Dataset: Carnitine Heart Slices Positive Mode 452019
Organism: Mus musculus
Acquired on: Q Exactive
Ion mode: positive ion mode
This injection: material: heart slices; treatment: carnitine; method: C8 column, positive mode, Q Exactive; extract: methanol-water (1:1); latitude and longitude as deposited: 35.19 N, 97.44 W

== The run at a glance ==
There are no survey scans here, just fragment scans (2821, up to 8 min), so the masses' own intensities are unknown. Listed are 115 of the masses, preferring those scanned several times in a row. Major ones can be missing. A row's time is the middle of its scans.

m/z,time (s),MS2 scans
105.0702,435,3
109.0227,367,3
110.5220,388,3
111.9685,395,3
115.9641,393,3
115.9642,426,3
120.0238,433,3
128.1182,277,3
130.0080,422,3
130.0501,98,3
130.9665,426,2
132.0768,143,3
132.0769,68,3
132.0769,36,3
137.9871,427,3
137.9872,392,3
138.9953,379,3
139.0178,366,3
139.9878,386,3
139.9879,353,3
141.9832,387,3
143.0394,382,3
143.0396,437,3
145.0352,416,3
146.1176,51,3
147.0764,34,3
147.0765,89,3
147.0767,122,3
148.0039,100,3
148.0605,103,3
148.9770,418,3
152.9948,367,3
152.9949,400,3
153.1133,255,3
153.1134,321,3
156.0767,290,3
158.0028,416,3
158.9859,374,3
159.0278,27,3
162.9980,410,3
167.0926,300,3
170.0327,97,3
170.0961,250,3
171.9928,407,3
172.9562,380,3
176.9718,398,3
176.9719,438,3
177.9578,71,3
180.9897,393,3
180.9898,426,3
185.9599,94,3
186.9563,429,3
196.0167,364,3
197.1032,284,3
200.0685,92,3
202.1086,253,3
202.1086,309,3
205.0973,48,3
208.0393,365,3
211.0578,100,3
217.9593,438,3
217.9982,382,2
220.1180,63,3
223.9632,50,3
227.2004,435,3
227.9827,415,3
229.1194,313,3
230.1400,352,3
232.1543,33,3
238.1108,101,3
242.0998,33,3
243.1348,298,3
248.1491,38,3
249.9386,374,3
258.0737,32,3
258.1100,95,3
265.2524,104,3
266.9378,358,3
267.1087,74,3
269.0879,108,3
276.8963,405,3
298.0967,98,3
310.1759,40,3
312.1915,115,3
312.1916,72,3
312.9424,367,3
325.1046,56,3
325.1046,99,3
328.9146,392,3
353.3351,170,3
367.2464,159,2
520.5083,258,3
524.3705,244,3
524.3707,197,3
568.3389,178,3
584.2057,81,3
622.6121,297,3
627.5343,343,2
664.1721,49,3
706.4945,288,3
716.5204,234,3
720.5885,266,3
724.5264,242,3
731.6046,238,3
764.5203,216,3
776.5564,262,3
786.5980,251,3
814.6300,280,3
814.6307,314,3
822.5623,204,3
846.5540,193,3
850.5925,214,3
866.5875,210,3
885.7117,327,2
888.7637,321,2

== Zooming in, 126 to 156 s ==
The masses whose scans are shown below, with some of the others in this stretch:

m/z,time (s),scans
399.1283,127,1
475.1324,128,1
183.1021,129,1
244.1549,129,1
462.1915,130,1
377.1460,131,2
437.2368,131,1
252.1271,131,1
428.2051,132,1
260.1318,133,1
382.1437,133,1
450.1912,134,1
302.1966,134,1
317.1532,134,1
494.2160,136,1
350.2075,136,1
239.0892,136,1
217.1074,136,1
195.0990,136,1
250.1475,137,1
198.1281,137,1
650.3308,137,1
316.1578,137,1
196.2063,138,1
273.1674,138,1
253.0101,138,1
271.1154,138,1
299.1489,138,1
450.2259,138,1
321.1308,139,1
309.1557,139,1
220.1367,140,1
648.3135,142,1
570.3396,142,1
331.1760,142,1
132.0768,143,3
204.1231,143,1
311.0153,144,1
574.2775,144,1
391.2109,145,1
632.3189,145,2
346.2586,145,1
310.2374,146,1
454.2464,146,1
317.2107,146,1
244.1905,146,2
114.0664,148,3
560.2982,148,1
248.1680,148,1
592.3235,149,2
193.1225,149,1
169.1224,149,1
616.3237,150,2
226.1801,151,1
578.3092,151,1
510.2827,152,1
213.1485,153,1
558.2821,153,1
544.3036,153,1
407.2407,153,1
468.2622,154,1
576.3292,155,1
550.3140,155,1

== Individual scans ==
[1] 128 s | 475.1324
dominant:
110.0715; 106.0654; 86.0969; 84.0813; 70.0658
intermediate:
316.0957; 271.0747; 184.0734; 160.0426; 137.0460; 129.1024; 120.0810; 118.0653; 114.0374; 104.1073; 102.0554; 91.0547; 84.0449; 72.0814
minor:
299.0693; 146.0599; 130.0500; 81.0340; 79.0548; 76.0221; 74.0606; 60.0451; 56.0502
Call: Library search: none. Formula: undetermined. Fragments with one fitting formula: 130.0500 C5H8NO3+, 120.0810 C8H10N+, 118.0653 C8H8N+, 110.0715 C5H8N3+, 106.0654 C7H8N+, 104.1073 C5H14NO+, 102.0554 C4H8NO2+, 91.0547 C7H7+, 86.0969 C5H12N+, 84.0813 C5H10N+, 84.0449 C4H6NO+, 81.0340 C5H5O+, 79.0548 C6H7+, 74.0606 C3H8NO+, 72.0814 C4H10N+, 70.0658 C4H8N+, 60.0451 C2H6NO+, 56.0502 C3H6N+.

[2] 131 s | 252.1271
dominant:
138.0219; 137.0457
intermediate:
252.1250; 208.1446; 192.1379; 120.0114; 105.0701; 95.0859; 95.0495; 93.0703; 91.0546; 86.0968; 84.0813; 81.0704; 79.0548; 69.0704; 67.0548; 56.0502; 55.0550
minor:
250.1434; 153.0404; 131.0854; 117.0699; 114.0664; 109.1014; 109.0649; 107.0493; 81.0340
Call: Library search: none. Formula: undetermined. Fragments with one fitting formula: 131.0854 C10H11+, 117.0699 C9H9+, 109.1014 C8H13+, 105.0701 C8H9+, 95.0859 C7H11+, 93.0703 C7H9+, 91.0546 C7H7+, 86.0968 C5H12N+, 84.0813 C5H10N+, 81.0704 C6H9+, 79.0548 C6H7+, 69.0704 C5H9+, 67.0548 C5H7+, 56.0502 C3H6N+, 55.0550 C4H7+.

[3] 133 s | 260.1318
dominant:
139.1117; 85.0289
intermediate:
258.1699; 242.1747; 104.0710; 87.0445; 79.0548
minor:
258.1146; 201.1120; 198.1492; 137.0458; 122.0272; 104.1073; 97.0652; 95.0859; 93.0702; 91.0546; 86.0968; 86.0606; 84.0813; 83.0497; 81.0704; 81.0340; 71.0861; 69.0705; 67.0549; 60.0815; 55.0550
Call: Likely formula C12H21NO3S ([M+H]+, ion C12H22NO3S+). Estimated probability 0.70.
Annotated peaks: 198.1492 C11H20NO2+; 139.1117 C9H15O+; 122.0272 C3H8NO2S+; 104.1073 C5H14NO+; 104.0710 C4H10NO2+; 97.0652 C6H9O+; 95.0859 C7H11+; 93.0702 C7H9+; 91.0546 C7H7+; 87.0445 C4H7O2+; 86.0968 C5H12N+; 86.0606 C4H8NO+; 85.0289 C4H5O2+; 84.0813 C5H10N+; 83.0497 C5H7O+; 81.0704 C6H9+; 81.0340 C5H5O+; 79.0548 C6H7+; 71.0861 C5H11+; 69.0705 C5H9+; 67.0549 C5H7+; 60.0815 C3H10N+; 55.0550 C4H7+

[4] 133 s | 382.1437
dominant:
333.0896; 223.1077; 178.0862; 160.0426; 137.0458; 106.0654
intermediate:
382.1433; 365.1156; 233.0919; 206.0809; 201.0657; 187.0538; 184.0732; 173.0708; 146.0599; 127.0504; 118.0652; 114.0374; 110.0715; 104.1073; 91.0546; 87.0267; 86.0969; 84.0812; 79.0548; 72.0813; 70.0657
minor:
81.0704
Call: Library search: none. Formula: undetermined. Fragments with one fitting formula: 127.0504 C5H7N2O2+, 118.0652 C8H8N+, 110.0715 C5H8N3+, 106.0654 C7H8N+, 104.1073 C5H14NO+, 91.0546 C7H7+, 86.0969 C5H12N+, 84.0812 C5H10N+, 81.0704 C6H9+, 79.0548 C6H7+, 72.0813 C4H10N+, 70.0657 C4H8N+.

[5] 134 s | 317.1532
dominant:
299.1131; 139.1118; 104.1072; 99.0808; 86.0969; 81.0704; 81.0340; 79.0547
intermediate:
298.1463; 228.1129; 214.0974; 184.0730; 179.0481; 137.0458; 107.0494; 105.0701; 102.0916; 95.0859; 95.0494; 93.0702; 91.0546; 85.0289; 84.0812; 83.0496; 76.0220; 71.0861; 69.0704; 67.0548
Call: Tentative composition C14H25N2O4S+. This ion alone may not settle the call. Estimated probability 0.73.
Annotated peaks: 179.0481 C5H11N2O3S+; 139.1118 C9H15O+; 107.0494 C7H7O+; 105.0701 C8H9+; 104.1072 C5H14NO+; 102.0916 C5H12NO+; 99.0808 C6H11O+; 95.0859 C7H11+; 95.0494 C6H7O+; 93.0702 C7H9+; 91.0546 C7H7+; 86.0969 C5H12N+; 85.0289 C4H5O2+; 84.0812 C5H10N+; 83.0496 C5H7O+; 81.0704 C6H9+; 81.0340 C5H5O+; 79.0547 C6H7+; 76.0220 C2H6NS+; 71.0861 C5H11+; 69.0704 C5H9+; 67.0548 C5H7+

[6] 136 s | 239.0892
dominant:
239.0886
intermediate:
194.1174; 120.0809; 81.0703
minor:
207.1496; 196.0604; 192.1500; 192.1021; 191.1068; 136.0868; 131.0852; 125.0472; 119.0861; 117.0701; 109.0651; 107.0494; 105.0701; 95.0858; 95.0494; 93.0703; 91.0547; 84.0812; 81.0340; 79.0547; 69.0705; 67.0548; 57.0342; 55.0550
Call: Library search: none. Formula: undetermined. Fragments with one fitting formula: 136.0868 C7H10N3+, 131.0852 C10H11+, 120.0809 C8H10N+, 109.0651 C7H9O+, 95.0858 C7H11+, 93.0703 C7H9+, 84.0812 C5H10N+, 81.0703 C6H9+, 81.0340 C5H5O+, 79.0547 C6H7+, 69.0705 C5H9+, 67.0548 C5H7+, 57.0342 C3H5O+, 55.0550 C4H7+.

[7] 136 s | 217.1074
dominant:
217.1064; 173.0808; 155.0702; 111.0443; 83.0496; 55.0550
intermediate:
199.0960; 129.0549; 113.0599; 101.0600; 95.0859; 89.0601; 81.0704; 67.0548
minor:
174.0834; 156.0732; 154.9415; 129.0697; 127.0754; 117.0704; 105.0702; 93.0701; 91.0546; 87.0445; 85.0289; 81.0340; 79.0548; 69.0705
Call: Likely formula C10H16O5 ([M+H]+, ion C10H17O5+). Estimated probability 0.85.
Annotated peaks: 217.1064 precursor; 199.0960 C10H15O4+; 173.0808 C8H13O4+; 155.0702 C8H11O3+; 129.0549 C6H9O3+; 127.0754 C7H11O2+; 117.0704 C9H9+; 113.0599 C6H9O2+; 111.0443 C6H7O2+; 105.0702 C8H9+; 101.0600 C5H9O2+; 95.0859 C7H11+; 93.0701 C7H9+; 91.0546 C7H7+; 89.0601 C4H9O2+; 87.0445 C4H7O2+; 85.0289 C4H5O2+; 83.0496 C5H7O+; 81.0704 C6H9+; 81.0340 C5H5O+; 79.0548 C6H7+; 69.0705 C5H9+; 67.0548 C5H7+; 55.0550 C4H7+

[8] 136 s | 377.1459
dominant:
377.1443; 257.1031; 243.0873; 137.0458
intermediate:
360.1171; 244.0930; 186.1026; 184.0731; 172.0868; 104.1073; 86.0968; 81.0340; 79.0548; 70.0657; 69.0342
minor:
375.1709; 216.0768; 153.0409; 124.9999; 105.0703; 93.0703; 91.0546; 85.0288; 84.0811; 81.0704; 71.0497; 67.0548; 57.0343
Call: Tentatively Riboflavin, Cc1cc2nc3c(=O)[nH]c(=O)nc-3n(CC(O)C(O)C(O)CO)c2cc1C (C17H20N4O6, [M+H]+). Estimated probability 0.61.
Annotated peaks: 377.1443 precursor; 216.0768 C11H10N3O2+; 186.1026 C11H12N3+; 172.0868 C10H10N3+; 153.0409 C5H5N4O2+; 105.0703 C8H9+; 104.1073 C5H14NO+; 93.0703 C7H9+; 91.0546 C7H7+; 86.0968 C5H12N+; 85.0288 C4H5O2+; 84.0811 C5H10N+; 81.0704 C6H9+; 81.0340 C5H5O+; 79.0548 C6H7+; 71.0497 C4H7O+; 70.0657 C4H8N+; 69.0342 C4H5O+; 67.0548 C5H7+; 57.0343 C3H5O+
Structure candidates for C17H20N4O6 [M+H]+, most likely first: Riboflavin, Cc1cc2nc3c(=O)[nH]c(=O)nc-3n(CC(O)C(O)C(O)CO)c2cc1C: 61%; Cc1cc2nc3[nH]c(=O)n(CC(O)C(O)C(O)CO)c(=O)c3nc2cc1C: 6%; Cc1cc(CC(O)C(O)C(O)CO)c2nc3[nH]c(=O)[nH]c(=O)c3nc2c1C: 6%; Cc1ccc2nc3c(=O)[nH]c(=O)nc-3n(CC(O)C(O)C(O)CO)c2c1C: 3%; none of these: 24%

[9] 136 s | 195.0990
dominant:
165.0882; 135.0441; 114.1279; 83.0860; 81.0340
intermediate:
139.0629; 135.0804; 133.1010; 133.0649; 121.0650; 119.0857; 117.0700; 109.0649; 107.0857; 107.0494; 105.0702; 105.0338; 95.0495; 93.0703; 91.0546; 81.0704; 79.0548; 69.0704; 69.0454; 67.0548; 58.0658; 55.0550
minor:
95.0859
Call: Tentative composition C9H16NaO3+. This spectrum alone may not be enough to confirm it. Estimated probability 0.73.
Annotated peaks: 165.0882 C8H14NaO2+; 135.0804 C9H11O+; 121.0650 C8H9O+; 119.0857 C9H11+; 117.0700 C9H9+; 109.0649 C7H9O+; 107.0857 C8H11+; 107.0494 C7H7O+; 105.0702 C8H9+; 95.0859 C7H11+; 95.0495 C6H7O+; 93.0703 C7H9+; 91.0546 C7H7+; 83.0860 C6H11+; 81.0704 C6H9+; 81.0340 C5H5O+; 79.0548 C6H7+; 69.0704 C5H9+; 67.0548 C5H7+; 55.0550 C4H7+

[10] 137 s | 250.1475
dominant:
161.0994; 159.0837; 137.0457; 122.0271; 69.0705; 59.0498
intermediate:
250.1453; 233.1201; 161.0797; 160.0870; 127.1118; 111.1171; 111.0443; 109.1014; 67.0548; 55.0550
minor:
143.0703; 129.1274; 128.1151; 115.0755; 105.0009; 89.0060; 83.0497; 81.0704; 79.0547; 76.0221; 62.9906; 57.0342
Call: Likely formula C11H23NO3S ([M+H]+, ion C11H24NO3S+). This scan alone may not settle the call. Estimated probability 0.70.
Annotated peaks: 250.1453 precursor; 233.1201 C11H21O3S+; 161.0994 C8H17OS+; 159.0837 C8H15OS+; 143.0703 C7H11O3+; 129.1274 C8H17O+; 127.1118 C8H15O+; 122.0271 C3H8NO2S+; 115.0755 C6H11O2+; 111.1171 C8H15+; 111.0443 C6H7O2+; 109.1014 C8H13+; 105.0009 C3H5O2S+; 89.0060 C3H5OS+; 83.0497 C5H7O+; 81.0704 C6H9+; 79.0547 C6H7+; 76.0221 C2H6NS+; 69.0705 C5H9+; 67.0548 C5H7+; 62.9906 CH3OS+; 59.0498 C3H7O+; 57.0342 C3H5O+; 55.0550 C4H7+
Structure candidates for C11H23NO3S [M+H]+, most likely first: 2-amino-3-(8-hydroxyoctylsulfanyl)propanoic acid, NC(CSCCCCCCCCO)C(=O)O: 11%; CCCCCC(CCO)SCC(N)C(=O)O (in silico): 7%; none of these: 82%

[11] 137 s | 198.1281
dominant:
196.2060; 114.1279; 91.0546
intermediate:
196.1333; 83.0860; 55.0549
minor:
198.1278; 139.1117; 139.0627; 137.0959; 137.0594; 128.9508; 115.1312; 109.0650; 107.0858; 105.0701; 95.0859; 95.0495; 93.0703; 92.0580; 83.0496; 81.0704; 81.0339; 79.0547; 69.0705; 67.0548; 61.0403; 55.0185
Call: Tentative composition C14H16N+.

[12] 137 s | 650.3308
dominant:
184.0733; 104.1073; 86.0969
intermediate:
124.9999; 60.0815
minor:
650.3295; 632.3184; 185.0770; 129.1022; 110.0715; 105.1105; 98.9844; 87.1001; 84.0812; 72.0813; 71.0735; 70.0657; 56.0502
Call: Tentative composition C30H53NO12P+. Estimated probability 0.81.
Annotated peaks: 650.3295 precursor; 184.0733 C5H15NO4P+; 124.9999 C2H6O4P+; 104.1073 C5H14NO+; 98.9844 H4O4P+; 86.0969 C5H12N+; 84.0812 C5H10N+; 70.0657 C4H8N+; 60.0815 C3H10N+

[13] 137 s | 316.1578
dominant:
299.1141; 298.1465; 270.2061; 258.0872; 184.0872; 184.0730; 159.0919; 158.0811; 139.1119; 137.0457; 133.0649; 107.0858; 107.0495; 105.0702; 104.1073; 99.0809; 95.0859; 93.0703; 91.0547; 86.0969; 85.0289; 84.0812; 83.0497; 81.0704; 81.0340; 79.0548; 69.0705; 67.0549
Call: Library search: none. Formula: undetermined. Fragments with one fitting formula: 159.0919 C10H11N2+, 107.0858 C8H11+, 107.0495 C7H7O+, 105.0702 C8H9+, 104.1073 C5H14NO+, 99.0809 C6H11O+, 95.0859 C7H11+, 93.0703 C7H9+, 91.0547 C7H7+, 86.0969 C5H12N+, 85.0289 C4H5O2+, 84.0812 C5H10N+, 83.0497 C5H7O+, 81.0704 C6H9+, 81.0340 C5H5O+, 79.0548 C6H7+, 69.0705 C5H9+, 67.0549 C5H7+.

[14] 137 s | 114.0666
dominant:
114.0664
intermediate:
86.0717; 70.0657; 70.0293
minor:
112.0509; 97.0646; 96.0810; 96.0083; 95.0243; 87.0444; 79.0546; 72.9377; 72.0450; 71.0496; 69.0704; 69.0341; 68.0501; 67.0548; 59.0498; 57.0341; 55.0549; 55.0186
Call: Likely formula C4H7N3O ([M+H]+, ion C4H8N3O+).

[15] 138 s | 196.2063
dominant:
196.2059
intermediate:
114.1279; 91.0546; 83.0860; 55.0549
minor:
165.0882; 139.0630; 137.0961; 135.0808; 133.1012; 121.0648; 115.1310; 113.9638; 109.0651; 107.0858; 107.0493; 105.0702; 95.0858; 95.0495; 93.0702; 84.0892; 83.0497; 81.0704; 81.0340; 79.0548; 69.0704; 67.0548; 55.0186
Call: Likely formula C13H25N ([M+H]+, ion C13H26N+). Estimated probability 0.80.
Annotated peaks: 196.2059 precursor; 114.1279 C7H16N+; 107.0858 C8H11+; 95.0858 C7H11+; 93.0702 C7H9+; 83.0860 C6H11+; 81.0704 C6H9+; 79.0548 C6H7+; 69.0704 C5H9+; 67.0548 C5H7+; 55.0549 C4H7+
Structure candidates for C13H25N [M+H]+, most likely first: N,N-Dicyclohexylmethylamine, CN(C1CCCCC1)C1CCCCC1: 15%; none of these: 85%

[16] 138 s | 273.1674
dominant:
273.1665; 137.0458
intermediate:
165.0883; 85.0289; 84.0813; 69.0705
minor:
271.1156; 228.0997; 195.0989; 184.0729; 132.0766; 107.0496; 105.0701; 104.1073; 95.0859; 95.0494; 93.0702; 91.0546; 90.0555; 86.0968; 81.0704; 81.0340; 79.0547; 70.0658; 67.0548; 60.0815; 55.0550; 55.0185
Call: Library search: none. Formula: undetermined. Fragments with one fitting formula: 105.0701 C8H9+, 104.1073 C5H14NO+, 95.0859 C7H11+, 93.0702 C7H9+, 91.0546 C7H7+, 86.0968 C5H12N+, 84.0813 C5H10N+, 81.0704 C6H9+, 79.0547 C6H7+, 70.0658 C4H8N+, 69.0705 C5H9+, 67.0548 C5H7+, 60.0815 C3H10N+, 55.0550 C4H7+, 55.0185 C3H3O+.

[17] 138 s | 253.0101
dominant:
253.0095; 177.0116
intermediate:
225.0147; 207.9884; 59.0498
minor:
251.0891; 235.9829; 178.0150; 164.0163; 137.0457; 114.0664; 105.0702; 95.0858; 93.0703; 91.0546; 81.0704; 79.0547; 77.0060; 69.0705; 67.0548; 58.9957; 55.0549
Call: Tentatively Oc1ccc2nc(C3=NC(O)CS3)sc2c1 (C10H8N2O2S2, [M+H]+). Estimated probability 0.56.
Annotated peaks: 253.0095 precursor; 235.9829 C10H6NO2S2+; 225.0147 C9H9N2OS2+; 207.9884 C9H6NOS2+; 177.0116 C8H5N2OS+; 164.0163 C8H6NOS+
Structure candidates for C10H8N2O2S2 [M+H]+, most likely first: Oc1ccc2nc(C3=NC(O)CS3)sc2c1: 56%; none of these: 44%

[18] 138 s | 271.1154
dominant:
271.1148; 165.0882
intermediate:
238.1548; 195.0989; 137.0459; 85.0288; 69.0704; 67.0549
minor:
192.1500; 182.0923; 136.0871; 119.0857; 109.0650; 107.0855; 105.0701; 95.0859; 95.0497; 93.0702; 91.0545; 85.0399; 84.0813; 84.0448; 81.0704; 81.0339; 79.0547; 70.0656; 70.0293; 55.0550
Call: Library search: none. Formula: undetermined. Fragments with one fitting formula: 136.0871 C7H10N3+, 119.0857 C9H11+, 107.0855 C8H11+, 105.0701 C8H9+, 95.0859 C7H11+, 95.0497 C6H7O+, 93.0702 C7H9+, 91.0545 C7H7+, 85.0399 C3H5N2O+, 85.0288 C4H5O2+, 84.0813 C5H10N+, 84.0448 C4H6NO+, 81.0704 C6H9+, 81.0339 C5H5O+, 79.0547 C6H7+, 70.0656 C4H8N+, 70.0293 C3H4NO+, 69.0704 C5H9+, 67.0549 C5H7+, 55.0550 C4H7+.

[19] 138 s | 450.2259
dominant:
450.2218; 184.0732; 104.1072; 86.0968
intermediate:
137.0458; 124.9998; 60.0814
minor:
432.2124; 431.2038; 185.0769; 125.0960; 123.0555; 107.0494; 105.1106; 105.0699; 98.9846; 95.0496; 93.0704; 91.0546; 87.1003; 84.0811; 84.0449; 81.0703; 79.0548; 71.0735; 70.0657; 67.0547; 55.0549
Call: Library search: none. Formula: undetermined. Fragments with one fitting formula: 105.0699 C8H9+, 104.1072 C5H14NO+, 91.0546 C7H7+, 86.0968 C5H12N+, 84.0811 C5H10N+, 81.0703 C6H9+, 79.0548 C6H7+, 70.0657 C4H8N+, 67.0547 C5H7+, 60.0814 C3H10N+.

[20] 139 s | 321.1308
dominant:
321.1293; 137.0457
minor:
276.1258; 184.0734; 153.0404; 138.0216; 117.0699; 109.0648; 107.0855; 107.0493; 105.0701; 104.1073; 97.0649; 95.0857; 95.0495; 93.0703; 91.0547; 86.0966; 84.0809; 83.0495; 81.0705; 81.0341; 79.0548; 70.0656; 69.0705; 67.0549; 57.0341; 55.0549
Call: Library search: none. Formula: undetermined. Fragments with one fitting formula: 117.0699 C9H9+, 107.0855 C8H11+, 105.0701 C8H9+, 104.1073 C5H14NO+, 95.0857 C7H11+, 95.0495 C6H7O+, 93.0703 C7H9+, 91.0547 C7H7+, 86.0966 C5H12N+, 84.0809 C5H10N+, 83.0495 C5H7O+, 81.0705 C6H9+, 81.0341 C5H5O+, 79.0548 C6H7+, 70.0656 C4H8N+, 69.0705 C5H9+, 67.0549 C5H7+, 57.0341 C3H5O+, 55.0549 C4H7+.

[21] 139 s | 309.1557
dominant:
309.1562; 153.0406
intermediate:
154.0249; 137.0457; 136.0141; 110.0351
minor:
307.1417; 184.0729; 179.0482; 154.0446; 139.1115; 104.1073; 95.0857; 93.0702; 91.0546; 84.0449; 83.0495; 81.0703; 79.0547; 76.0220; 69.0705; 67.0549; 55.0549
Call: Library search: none. Tentative formulas, best first: C14H21N4O4+ 0.78. The first would be C14H20N4O4 as [M+H]+. Under C14H21N4O4+: fragments: 154.0249 C5H4N3O3+, 153.0406 C5H5N4O2+, 139.1115 C9H15O+, 137.0457 C5H5N4O+, 110.0351 C4H4N3O+, 95.0857 C7H11+, 93.0702 C7H9+, 79.0547 C6H7+, 69.0705 C5H9+, 67.0549 C5H7+.

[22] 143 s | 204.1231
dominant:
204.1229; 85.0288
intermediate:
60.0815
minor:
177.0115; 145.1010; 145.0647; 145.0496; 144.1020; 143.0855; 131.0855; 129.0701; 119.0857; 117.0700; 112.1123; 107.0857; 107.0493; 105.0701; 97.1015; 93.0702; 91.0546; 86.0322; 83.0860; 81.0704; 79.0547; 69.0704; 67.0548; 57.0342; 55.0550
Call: The ion is C9H18NO4+. Estimated probability 1.00.
Annotated peaks: 204.1229 precursor; 145.0496 C6H9O4+; 105.0701 C8H9+; 91.0546 C7H7+; 85.0288 C4H5O2+; 79.0547 C6H7+; 67.0548 C5H7+; 60.0815 C3H10N+; 55.0550 C4H7+

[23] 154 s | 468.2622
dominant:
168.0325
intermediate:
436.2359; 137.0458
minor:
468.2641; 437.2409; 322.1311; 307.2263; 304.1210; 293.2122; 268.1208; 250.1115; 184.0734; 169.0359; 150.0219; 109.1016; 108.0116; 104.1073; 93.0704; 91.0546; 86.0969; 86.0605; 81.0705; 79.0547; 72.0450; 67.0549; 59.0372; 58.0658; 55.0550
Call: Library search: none. Formula: undetermined. Fragments with one fitting formula: 86.0969 C5H12N+, 86.0605 C4H8NO+, 67.0549 C5H7+, 58.0658 C3H8N+.

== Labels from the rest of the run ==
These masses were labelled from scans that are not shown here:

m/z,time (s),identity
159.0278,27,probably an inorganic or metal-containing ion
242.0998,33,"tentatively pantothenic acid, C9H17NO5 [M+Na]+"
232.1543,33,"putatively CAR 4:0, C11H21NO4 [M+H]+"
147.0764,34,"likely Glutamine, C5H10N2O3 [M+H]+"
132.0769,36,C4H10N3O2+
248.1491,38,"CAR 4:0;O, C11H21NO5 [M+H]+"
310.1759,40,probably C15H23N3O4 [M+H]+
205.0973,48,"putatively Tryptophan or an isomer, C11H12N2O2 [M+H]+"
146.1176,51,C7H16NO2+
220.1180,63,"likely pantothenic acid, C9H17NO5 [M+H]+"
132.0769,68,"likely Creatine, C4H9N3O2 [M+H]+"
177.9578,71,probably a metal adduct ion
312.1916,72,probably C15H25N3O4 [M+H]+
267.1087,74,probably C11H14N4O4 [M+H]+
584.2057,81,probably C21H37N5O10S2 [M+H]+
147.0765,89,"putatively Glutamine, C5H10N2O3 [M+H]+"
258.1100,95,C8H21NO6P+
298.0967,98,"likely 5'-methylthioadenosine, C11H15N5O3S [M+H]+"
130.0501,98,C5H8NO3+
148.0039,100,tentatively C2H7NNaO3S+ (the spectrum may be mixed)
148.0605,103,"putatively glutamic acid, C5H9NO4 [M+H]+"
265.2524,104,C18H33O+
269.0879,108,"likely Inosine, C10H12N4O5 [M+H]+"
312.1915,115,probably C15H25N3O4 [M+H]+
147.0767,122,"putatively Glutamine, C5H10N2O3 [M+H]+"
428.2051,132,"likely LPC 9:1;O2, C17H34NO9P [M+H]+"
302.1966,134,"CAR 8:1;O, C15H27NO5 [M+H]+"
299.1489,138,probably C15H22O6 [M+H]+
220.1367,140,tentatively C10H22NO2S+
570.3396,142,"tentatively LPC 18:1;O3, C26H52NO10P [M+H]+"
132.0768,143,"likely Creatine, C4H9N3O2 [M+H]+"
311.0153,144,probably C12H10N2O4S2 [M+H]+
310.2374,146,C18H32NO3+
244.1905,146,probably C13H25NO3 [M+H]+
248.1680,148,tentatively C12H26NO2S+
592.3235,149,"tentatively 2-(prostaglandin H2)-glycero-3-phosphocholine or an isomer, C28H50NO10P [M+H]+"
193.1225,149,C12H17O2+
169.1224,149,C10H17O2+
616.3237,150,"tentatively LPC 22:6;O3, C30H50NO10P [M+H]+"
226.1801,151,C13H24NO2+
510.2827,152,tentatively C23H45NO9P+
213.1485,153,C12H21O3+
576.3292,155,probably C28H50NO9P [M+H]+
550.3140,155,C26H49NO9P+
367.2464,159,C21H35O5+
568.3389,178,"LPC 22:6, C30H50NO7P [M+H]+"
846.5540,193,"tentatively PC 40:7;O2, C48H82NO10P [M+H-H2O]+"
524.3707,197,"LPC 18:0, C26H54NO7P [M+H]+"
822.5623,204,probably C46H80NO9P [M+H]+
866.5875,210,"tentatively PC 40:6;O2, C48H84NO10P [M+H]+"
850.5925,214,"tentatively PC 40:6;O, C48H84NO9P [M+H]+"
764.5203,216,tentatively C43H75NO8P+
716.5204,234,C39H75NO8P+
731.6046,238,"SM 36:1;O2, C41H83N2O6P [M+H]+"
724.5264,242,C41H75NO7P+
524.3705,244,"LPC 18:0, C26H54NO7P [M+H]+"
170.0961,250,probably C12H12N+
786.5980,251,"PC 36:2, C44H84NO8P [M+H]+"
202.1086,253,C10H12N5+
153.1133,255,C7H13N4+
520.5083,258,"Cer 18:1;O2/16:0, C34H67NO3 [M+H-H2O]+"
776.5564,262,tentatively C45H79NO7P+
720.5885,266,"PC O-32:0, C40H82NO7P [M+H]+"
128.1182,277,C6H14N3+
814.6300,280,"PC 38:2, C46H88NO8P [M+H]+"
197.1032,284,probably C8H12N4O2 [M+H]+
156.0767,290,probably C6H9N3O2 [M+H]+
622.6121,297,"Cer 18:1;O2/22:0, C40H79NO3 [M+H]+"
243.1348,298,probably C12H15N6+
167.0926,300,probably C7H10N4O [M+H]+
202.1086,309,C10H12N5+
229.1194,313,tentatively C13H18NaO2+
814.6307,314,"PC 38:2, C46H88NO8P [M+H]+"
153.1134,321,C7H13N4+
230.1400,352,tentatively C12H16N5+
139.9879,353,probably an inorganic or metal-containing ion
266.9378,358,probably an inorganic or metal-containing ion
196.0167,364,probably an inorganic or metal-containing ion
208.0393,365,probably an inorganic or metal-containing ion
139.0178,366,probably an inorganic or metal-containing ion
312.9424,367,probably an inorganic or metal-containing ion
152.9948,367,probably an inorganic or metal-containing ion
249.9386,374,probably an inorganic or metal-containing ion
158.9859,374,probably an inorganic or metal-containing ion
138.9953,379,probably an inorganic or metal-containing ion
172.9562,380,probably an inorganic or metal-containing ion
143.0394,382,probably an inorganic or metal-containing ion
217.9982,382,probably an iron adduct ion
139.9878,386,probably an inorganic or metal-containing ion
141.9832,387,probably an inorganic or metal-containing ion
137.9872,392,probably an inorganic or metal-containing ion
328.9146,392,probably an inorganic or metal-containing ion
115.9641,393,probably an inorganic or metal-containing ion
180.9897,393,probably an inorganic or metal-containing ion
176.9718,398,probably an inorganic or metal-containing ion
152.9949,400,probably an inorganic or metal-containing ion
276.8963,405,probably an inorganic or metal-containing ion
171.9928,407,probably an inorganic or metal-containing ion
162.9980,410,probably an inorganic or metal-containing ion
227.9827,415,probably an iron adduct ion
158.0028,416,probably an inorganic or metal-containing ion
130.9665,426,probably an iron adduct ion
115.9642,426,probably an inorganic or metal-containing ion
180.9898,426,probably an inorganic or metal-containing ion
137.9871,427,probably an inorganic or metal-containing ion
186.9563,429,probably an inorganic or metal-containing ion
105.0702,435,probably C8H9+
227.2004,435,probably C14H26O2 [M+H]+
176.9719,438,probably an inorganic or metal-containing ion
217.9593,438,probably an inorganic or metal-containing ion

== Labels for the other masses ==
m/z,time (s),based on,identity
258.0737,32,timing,probably [M+K]+ of the molecule that gives 242.0998 (tentatively pantothenic acid)
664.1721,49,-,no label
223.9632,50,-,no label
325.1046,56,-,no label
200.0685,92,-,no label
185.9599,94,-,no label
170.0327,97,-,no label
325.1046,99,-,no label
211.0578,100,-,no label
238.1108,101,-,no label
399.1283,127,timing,probably [M+Na]+ of the molecule that gives 377.1460 (tentatively Riboflavin)
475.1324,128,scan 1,no label
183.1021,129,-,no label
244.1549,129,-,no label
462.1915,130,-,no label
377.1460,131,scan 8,"tentatively Riboflavin, C17H20N4O6 [M+H]+"
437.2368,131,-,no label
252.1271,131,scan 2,no label
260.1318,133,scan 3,probably C12H21NO3S [M+H]+
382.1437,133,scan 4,no label
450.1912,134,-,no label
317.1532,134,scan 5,tentatively C14H25N2O4S+
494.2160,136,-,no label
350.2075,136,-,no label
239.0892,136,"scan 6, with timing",probably [M+Na]+ of the molecule that gives 217.1074 (C10H16O5)
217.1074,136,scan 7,probably C10H16O5 [M+H]+
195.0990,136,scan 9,tentatively C9H16NaO3+
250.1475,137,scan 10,probably C11H23NO3S [M+H]+
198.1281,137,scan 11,tentatively C14H16N+
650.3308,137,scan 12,tentatively C30H53NO12P+
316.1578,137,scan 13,no label
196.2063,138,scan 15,probably C13H25N [M+H]+
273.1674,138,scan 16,no label
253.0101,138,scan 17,"tentatively Oc1ccc2nc(C3=NC(O)CS3)sc2c1, C10H8N2O2S2 [M+H]+"
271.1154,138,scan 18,no label
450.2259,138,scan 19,no label
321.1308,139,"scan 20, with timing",probably [M+Na]+ of the molecule that gives 299.1489 (C15H22O6)
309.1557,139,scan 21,no label
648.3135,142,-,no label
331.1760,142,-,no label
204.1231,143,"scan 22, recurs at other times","C9H18NO4+ (perhaps background, or a peak's tail)"
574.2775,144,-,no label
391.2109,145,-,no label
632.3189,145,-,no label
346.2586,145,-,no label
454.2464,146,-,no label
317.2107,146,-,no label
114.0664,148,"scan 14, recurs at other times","probably C4H7N3O [M+H]+ (perhaps background, or a peak's tail)"
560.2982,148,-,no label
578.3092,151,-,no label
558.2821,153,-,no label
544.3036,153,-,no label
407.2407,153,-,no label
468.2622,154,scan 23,no label
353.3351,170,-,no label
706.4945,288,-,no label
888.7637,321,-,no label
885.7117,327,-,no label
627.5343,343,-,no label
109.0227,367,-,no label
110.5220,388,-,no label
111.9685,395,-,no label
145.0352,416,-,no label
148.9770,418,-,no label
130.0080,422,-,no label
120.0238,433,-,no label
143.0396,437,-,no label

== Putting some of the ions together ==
- At 33 s, 2 masses probably come from one molecule, tentatively pantothenic acid (C9H17NO5): 242.0998 [M+Na]+ and 258.0737 [M+K]+.
- At 131 s, 2 masses probably come from one molecule, tentatively Riboflavin (C17H20N4O6): 377.1460 [M+H]+ and 399.1283 [M+Na]+.
- At 136 s, 2 masses probably come from one molecule, C10H16O5: 217.1074 [M+H]+ and 239.0892 [M+Na]+.
- At 138 s, 2 masses probably come from one molecule, C15H22O6: 299.1489 [M+H]+ and 321.1308 [M+Na]+.